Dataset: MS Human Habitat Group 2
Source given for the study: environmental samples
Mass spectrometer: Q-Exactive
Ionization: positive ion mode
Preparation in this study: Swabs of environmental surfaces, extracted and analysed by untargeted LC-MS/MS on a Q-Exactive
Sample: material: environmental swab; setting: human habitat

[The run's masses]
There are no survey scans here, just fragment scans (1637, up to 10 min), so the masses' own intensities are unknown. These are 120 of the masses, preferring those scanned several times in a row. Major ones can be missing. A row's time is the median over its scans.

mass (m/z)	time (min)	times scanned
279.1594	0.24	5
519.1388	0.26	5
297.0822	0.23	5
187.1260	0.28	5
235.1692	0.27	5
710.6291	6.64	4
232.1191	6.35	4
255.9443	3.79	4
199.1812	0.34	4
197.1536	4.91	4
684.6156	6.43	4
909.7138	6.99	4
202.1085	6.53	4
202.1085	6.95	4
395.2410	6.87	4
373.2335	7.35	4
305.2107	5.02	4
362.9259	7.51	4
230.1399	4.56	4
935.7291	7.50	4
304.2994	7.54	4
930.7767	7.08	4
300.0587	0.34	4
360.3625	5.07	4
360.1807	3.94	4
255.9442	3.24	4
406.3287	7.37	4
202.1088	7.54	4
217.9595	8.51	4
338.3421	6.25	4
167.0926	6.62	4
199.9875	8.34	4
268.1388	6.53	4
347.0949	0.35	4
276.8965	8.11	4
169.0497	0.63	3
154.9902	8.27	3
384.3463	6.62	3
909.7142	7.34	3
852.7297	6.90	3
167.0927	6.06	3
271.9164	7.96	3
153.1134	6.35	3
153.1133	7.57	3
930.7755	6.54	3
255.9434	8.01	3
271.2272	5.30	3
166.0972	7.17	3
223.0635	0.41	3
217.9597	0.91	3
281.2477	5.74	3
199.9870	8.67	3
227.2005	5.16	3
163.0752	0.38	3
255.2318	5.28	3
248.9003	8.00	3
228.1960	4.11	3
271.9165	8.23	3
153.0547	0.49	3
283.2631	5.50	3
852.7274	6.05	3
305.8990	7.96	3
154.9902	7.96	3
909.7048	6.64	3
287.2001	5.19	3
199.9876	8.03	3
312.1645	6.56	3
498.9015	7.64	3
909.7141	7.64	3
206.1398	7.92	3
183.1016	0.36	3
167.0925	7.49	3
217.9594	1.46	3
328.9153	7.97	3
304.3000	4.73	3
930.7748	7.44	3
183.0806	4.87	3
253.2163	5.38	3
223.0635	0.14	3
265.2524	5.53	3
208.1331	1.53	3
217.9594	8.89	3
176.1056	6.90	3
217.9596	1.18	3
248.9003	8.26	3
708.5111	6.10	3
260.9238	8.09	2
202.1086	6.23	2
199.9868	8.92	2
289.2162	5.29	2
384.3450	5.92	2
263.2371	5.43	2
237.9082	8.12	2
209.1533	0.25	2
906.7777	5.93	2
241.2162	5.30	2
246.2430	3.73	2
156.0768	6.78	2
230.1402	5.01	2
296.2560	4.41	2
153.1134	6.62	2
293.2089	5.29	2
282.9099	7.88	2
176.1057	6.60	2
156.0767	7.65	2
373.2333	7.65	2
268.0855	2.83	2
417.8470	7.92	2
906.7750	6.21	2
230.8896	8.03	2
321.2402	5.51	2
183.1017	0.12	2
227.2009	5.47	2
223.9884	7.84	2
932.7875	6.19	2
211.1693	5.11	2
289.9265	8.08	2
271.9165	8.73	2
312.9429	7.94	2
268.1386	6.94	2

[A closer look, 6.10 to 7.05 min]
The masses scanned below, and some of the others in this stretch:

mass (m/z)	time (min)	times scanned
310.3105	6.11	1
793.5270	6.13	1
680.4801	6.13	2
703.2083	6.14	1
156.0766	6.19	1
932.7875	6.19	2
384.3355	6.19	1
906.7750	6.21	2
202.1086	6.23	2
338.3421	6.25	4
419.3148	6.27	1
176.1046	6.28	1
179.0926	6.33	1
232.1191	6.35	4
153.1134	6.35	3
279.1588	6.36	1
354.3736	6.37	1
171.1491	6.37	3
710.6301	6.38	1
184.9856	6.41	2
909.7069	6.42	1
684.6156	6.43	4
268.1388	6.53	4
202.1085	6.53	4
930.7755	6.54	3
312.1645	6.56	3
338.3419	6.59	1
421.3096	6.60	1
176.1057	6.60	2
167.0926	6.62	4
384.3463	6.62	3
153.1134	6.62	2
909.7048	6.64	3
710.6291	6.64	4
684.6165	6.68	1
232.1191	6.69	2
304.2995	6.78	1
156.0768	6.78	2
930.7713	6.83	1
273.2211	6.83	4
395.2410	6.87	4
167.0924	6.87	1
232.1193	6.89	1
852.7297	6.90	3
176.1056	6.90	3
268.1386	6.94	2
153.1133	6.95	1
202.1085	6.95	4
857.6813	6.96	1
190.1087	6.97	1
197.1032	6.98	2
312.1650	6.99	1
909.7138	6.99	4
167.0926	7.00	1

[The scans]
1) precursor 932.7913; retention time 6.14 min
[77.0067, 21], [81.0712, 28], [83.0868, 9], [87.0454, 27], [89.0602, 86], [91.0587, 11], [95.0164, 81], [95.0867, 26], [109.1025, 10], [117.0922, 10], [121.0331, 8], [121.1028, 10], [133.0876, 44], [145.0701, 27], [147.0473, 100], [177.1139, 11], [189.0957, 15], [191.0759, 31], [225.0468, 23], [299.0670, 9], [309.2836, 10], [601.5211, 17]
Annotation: Best ion formula, uncertain: C57H106NO8+. This scan alone may not settle the call.

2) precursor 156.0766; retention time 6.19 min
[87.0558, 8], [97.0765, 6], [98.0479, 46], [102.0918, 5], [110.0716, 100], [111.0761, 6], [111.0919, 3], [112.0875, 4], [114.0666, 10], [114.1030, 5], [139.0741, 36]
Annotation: C6H10N3O2+; most likely C6H9N3O2 as [M+H]+. No structure assigned.
Peaks:
139.0741 C6H9N3O+•
114.0666 C4H8N3O+ (loss of C2H2O)
110.0716 C5H8N3+ (loss of CH2O2)
97.0765 C5H9N2+ (loss of CHNO2)
87.0558 C3H7N2O+ (loss of C3H3NO)

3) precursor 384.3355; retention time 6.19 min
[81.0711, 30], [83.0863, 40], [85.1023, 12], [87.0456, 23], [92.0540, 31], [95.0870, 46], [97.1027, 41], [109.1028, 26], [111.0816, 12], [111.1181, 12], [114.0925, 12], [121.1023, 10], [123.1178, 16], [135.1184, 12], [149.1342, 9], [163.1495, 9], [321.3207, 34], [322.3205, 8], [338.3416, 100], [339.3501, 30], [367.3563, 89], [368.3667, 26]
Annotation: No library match. Formula: undetermined. Low-mass fragments fit 123.1178 C9H15+, 83.0863 C6H11+.

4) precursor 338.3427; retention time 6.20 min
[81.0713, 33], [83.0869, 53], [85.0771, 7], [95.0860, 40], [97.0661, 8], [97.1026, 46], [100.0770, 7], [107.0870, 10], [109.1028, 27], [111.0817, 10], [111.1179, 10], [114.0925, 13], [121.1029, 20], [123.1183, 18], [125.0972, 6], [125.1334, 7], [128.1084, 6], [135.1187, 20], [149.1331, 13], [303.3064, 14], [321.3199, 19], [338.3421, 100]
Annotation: Ion formula C22H44NO+; adduct and structure open. This scan alone may not settle the call.

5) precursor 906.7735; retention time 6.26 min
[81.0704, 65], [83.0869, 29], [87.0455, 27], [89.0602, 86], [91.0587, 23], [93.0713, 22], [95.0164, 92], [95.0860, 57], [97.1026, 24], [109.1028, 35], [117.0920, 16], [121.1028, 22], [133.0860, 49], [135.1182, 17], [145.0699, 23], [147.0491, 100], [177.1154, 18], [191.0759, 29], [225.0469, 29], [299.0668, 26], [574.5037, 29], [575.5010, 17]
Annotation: Best ion formula, uncertain: C55H104NO8+. This scan alone may not settle the call.

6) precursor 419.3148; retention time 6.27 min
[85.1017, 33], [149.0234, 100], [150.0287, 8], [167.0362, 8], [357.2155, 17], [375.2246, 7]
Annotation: [M+H]+ of C26H42O4; a weak lead is Diisononyl phthalate, CC(C)CCCCCCOC(=O)c1ccccc1C(=O)OCCCCCCC(C)C or something close to it.
Peaks:
149.0234 C8H5O3+
85.1017 C6H13+

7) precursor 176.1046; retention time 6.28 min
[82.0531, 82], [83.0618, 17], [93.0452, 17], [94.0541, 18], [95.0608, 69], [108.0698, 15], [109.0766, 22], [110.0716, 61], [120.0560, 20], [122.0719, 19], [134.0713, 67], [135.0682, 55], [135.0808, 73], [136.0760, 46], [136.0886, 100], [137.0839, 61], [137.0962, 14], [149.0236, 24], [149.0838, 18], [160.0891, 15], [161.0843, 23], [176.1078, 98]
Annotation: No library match. Formula: undetermined. Low-mass fragments fit 137.0962 C9H13O+, 134.0713 C7H8N3+, 122.0719 C6H8N3+, 120.0560 C6H6N3+, 110.0716 C5H8N3+, 109.0766 C6H9N2+.

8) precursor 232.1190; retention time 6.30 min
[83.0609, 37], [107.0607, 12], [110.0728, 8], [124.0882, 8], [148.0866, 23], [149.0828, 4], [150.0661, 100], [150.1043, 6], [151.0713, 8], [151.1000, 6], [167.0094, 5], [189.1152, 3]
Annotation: Best ion formula, uncertain: C11H14N5O+. This spectrum alone may not be enough to confirm it.
Peaks:
150.0661 C7H8N3O+ (loss of C4H6N2)
149.0828 C7H9N4+ (loss of C4H5NO)
148.0866 C8H10N3+ (loss of C3H4N2O)
124.0882 C6H10N3+
107.0607 C6H7N2+
83.0609 C4H7N2+

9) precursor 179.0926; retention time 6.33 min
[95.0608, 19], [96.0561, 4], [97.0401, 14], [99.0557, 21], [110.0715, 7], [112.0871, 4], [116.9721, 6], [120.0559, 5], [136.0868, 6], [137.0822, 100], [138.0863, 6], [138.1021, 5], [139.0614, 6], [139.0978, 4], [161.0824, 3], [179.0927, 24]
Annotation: C8H11N4O+; most likely C8H10N4O as [M+H]+. No structure assigned.
Peaks:
179.0927 precursor
139.0614 C5H7N4O+ (loss of C3H4)
137.0822 C6H9N4+ (loss of C2H2O)
136.0868 C7H10N3+ (loss of HNCO)
120.0559 C6H6N3+ (loss of C2H5NO)
110.0715 C5H8N3+ (loss of C3H3NO)
99.0557 C4H7N2O+ (loss of C4H4N2)
97.0401 C4H5N2O+ (loss of C4H6N2)
96.0561 C4H6N3+ (loss of C4H5NO)
95.0608 C5H7N2+ (loss of C3H4N2O)

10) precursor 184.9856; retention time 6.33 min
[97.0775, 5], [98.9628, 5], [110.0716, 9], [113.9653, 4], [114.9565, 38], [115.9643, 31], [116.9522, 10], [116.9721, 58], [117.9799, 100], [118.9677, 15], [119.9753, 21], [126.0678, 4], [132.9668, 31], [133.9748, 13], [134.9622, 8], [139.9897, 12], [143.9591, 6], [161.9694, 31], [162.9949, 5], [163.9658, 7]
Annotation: Reads as inorganic or metal-containing ion.

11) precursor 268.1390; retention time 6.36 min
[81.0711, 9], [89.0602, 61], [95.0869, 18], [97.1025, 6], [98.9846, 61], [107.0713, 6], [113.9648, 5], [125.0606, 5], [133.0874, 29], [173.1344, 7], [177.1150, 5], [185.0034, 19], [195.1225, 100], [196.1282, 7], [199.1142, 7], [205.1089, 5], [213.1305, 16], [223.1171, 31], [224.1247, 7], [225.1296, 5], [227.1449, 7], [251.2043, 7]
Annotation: Best ion formula, uncertain: C10H22NO7+. This spectrum alone may not be enough to confirm it.

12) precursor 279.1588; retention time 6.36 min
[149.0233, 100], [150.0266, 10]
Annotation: C16H23O4+; most likely C16H22O4 as [M+H]+. No structure assigned. Class: Benzene and substituted derivatives.
Peaks:
149.0233 C8H5O3+

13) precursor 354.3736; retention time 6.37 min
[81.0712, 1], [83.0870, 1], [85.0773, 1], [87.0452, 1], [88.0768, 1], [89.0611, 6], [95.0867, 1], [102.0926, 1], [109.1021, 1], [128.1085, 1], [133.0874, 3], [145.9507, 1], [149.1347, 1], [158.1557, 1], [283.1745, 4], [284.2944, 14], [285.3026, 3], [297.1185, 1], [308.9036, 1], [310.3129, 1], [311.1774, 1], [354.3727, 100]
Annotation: Ion formula C23H48NO+; adduct and structure open.

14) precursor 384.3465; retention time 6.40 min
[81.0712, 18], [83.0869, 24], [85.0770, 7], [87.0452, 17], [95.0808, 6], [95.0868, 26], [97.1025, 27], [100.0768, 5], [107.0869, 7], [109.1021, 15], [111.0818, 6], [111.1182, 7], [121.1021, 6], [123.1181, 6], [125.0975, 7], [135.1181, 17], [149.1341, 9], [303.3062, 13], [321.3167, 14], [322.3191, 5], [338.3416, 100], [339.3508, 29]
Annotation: C23H46NO3+; most likely C23H45NO3 as [M+H]+. No structure assigned. This scan alone may not settle the call.
Peaks:
321.3167 C22H41O+ (loss of CH5NO2)
303.3062 C22H39+
135.1181 C10H15+
125.0975 C8H13O+
123.1181 C9H15+
121.1021 C9H13+
111.1182 C8H15+
111.0818 C7H11O+
109.1021 C8H13+
100.0768 C5H10NO+
97.1025 C7H13+
95.0868 C7H11+
87.0452 C4H7O2+

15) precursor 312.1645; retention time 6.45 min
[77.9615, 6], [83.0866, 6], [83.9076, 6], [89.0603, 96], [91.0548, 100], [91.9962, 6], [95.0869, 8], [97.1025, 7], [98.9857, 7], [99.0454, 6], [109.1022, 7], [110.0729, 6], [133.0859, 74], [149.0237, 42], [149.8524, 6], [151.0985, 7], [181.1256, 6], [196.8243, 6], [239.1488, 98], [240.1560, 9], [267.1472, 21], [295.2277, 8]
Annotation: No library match. Formula: undetermined. Low-mass fragments fit 91.0548 C7H7+, 89.0603 C4H9O2+.

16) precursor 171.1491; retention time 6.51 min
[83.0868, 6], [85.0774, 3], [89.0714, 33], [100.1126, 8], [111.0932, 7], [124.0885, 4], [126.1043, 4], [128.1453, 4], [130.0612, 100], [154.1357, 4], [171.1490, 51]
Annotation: Best ion formula, uncertain: C9H19N2O+. Some main peaks are unassigned, so the spectrum may be mixed.

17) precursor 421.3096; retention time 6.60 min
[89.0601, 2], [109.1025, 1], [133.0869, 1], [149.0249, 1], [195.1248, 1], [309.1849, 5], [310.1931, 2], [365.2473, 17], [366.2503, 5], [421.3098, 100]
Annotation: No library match. Formula: undetermined. Precursor loses C4H8 to 365.2473. Low-mass fragments fit 133.0869 C6H13O3+, 89.0601 C4H9O2+.

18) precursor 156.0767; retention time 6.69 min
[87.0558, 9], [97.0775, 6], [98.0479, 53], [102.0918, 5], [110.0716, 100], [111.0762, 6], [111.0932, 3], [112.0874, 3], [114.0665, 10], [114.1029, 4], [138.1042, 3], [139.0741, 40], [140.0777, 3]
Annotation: C6H10N3O2+; most likely C6H9N3O2 as [M+H]+. No structure assigned.
Peaks:
139.0741 C6H9N3O+•
114.0665 C4H8N3O+ (loss of C2H2O)
110.0716 C5H8N3+ (loss of CH2O2)
87.0558 C3H7N2O+ (loss of C3H3NO)

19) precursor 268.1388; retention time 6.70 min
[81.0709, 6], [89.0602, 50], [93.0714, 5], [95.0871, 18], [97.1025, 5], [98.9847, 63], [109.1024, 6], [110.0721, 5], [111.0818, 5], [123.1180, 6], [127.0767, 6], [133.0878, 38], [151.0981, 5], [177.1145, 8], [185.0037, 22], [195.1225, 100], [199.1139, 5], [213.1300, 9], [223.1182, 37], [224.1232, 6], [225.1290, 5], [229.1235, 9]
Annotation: Best ion formula, uncertain: C10H22NO7+. This spectrum alone may not be enough to confirm it.
Peaks:
223.1182 C9H19O6+ (loss of CH3NO)
195.1225 C8H19O5+ (loss of C2H3NO2)
127.0767 C7H11O2+
123.1180 C9H15+
111.0818 C7H11O+
109.1024 C8H13+
97.1025 C7H13+
89.0602 C4H9O2+
81.0709 C6H9+

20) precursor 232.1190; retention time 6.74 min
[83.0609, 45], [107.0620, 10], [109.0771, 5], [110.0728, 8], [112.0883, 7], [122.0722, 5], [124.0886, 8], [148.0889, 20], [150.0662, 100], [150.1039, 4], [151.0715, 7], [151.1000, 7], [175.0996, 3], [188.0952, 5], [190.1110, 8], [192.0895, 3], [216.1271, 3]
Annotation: Best ion formula, uncertain: C11H14N5O+. This spectrum alone may not be enough to confirm it.
Peaks:
150.0662 C7H8N3O+ (loss of C4H6N2)
122.0722 C6H8N3+
109.0771 C6H9N2+
83.0609 C4H7N2+

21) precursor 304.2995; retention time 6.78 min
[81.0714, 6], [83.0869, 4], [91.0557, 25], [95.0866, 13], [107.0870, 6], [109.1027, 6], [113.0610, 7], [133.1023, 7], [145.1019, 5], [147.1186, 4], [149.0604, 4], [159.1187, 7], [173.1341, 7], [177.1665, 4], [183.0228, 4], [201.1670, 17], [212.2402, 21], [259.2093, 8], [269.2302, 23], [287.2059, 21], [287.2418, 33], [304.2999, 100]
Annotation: Best ion formula, uncertain: C21H38N+. Some main peaks are unassigned, so the spectrum may be mixed.

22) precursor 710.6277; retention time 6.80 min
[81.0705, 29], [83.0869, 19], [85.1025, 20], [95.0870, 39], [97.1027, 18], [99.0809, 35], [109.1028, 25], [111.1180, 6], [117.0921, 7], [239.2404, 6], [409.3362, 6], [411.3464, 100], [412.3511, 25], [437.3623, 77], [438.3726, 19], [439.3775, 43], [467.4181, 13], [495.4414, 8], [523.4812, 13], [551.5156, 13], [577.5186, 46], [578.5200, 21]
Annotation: [M+NH4]+ of TG 40:1, C43H80O6 (rule-based lipid annotation). Only the total of carbons and double bonds is known.
Peaks:
495.4414 C31H59O4+
117.0921 C6H13O2+
111.1180 C8H15+
99.0809 C6H11O+
85.1025 C6H13+
81.0705 C6H9+

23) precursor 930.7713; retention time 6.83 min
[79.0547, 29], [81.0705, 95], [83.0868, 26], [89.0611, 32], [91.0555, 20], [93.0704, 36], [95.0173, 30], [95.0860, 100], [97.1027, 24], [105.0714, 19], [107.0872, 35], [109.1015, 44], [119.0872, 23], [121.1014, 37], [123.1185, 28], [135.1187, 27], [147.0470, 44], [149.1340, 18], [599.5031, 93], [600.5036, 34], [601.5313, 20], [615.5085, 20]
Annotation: Best ion formula, uncertain: C57H104NO8+.
Peaks:
149.1340 C11H17+
121.1014 C9H13+
109.1015 C8H13+
95.0860 C7H11+
93.0704 C7H9+
91.0555 C7H7+
83.0868 C6H11+
81.0705 C6H9+
79.0547 C6H7+

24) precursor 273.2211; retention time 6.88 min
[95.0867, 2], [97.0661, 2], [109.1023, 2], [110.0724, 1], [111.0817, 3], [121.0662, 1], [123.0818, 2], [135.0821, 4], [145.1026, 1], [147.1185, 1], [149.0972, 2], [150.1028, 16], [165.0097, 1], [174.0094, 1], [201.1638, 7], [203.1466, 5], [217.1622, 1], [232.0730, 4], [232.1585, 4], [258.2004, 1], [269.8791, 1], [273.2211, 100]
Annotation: C19H29O+; most likely C19H28O as [M+H]+. No structure assigned.

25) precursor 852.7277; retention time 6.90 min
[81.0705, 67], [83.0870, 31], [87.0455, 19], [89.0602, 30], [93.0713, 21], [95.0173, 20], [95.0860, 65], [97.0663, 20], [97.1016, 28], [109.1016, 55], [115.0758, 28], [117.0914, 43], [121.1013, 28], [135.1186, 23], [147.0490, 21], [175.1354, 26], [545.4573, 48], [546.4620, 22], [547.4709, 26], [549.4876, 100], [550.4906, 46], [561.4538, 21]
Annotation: Best ion formula, uncertain: C51H98NO8+.

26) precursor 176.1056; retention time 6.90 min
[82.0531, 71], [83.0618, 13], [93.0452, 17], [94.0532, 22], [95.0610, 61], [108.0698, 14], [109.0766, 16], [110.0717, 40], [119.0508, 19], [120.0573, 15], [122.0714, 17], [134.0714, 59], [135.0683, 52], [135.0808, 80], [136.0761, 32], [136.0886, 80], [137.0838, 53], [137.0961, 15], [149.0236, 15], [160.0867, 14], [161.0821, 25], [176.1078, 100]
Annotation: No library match. Formula: undetermined. Low-mass fragments fit 137.0961 C9H13O+, 136.0761 C8H10NO+, 135.0808 C9H11O+, 134.0714 C7H8N3+, 122.0714 C6H8N3+, 110.0717 C5H8N3+, 109.0766 C6H9N2+.

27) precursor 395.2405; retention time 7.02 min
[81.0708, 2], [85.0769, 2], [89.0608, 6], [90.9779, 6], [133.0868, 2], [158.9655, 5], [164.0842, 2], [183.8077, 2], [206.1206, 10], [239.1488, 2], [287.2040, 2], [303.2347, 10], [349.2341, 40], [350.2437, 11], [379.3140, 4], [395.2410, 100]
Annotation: Best ion formula, uncertain: C20H36NaO6+.

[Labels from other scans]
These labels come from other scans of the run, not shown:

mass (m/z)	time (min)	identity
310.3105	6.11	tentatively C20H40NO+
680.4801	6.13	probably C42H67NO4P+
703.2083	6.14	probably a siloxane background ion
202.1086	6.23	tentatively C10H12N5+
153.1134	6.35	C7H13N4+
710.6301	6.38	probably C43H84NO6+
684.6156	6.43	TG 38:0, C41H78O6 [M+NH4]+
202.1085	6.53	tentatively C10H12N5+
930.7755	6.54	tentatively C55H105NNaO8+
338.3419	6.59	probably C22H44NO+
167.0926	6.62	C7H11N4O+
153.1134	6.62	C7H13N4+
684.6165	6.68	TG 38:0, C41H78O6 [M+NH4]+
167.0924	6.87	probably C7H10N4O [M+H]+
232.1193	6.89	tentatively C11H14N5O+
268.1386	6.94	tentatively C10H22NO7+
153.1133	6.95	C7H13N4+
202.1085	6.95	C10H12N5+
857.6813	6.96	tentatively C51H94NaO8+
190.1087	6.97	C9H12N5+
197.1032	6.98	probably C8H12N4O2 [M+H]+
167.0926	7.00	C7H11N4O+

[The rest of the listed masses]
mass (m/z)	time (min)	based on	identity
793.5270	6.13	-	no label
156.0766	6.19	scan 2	probably C6H9N3O2 [M+H]+
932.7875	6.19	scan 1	tentatively C57H106NO8+
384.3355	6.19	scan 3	no label
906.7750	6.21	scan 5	tentatively C55H104NO8+
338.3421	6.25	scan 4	probably C22H44NO+
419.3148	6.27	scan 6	tentatively Diisononyl phthalate or an isomer, C26H42O4 [M+H]+, usually a lab contaminant
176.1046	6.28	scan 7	no label
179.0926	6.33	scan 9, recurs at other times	probably C8H10N4O [M+H]+ (perhaps background, or a peak's tail)
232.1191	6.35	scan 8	tentatively C11H14N5O+
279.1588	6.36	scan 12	probably C16H22O4 [M+H]+
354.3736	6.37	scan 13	probably C23H48NO+
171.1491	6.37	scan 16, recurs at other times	tentatively C9H19N2O+ (the spectrum may be mixed) (perhaps background, or a peak's tail)
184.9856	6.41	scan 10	probably an inorganic or metal-containing ion
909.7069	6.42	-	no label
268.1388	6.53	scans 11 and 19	tentatively C10H22NO7+
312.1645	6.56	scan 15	no label
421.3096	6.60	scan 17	no label
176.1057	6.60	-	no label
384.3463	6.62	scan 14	probably C23H45NO3 [M+H]+
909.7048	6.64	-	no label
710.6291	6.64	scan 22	TG 40:1, C43H80O6 [M+NH4]+
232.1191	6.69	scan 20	tentatively C11H14N5O+
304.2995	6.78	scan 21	tentatively C21H38N+ (the spectrum may be mixed)
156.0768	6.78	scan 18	probably C6H9N3O2 [M+H]+
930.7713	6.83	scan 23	tentatively C57H104NO8+
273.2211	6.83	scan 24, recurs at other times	probably C19H28O [M+H]+ (perhaps background, or a peak's tail)
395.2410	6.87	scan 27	tentatively C20H36NaO6+
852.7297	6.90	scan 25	tentatively C51H98NO8+
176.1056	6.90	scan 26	no label
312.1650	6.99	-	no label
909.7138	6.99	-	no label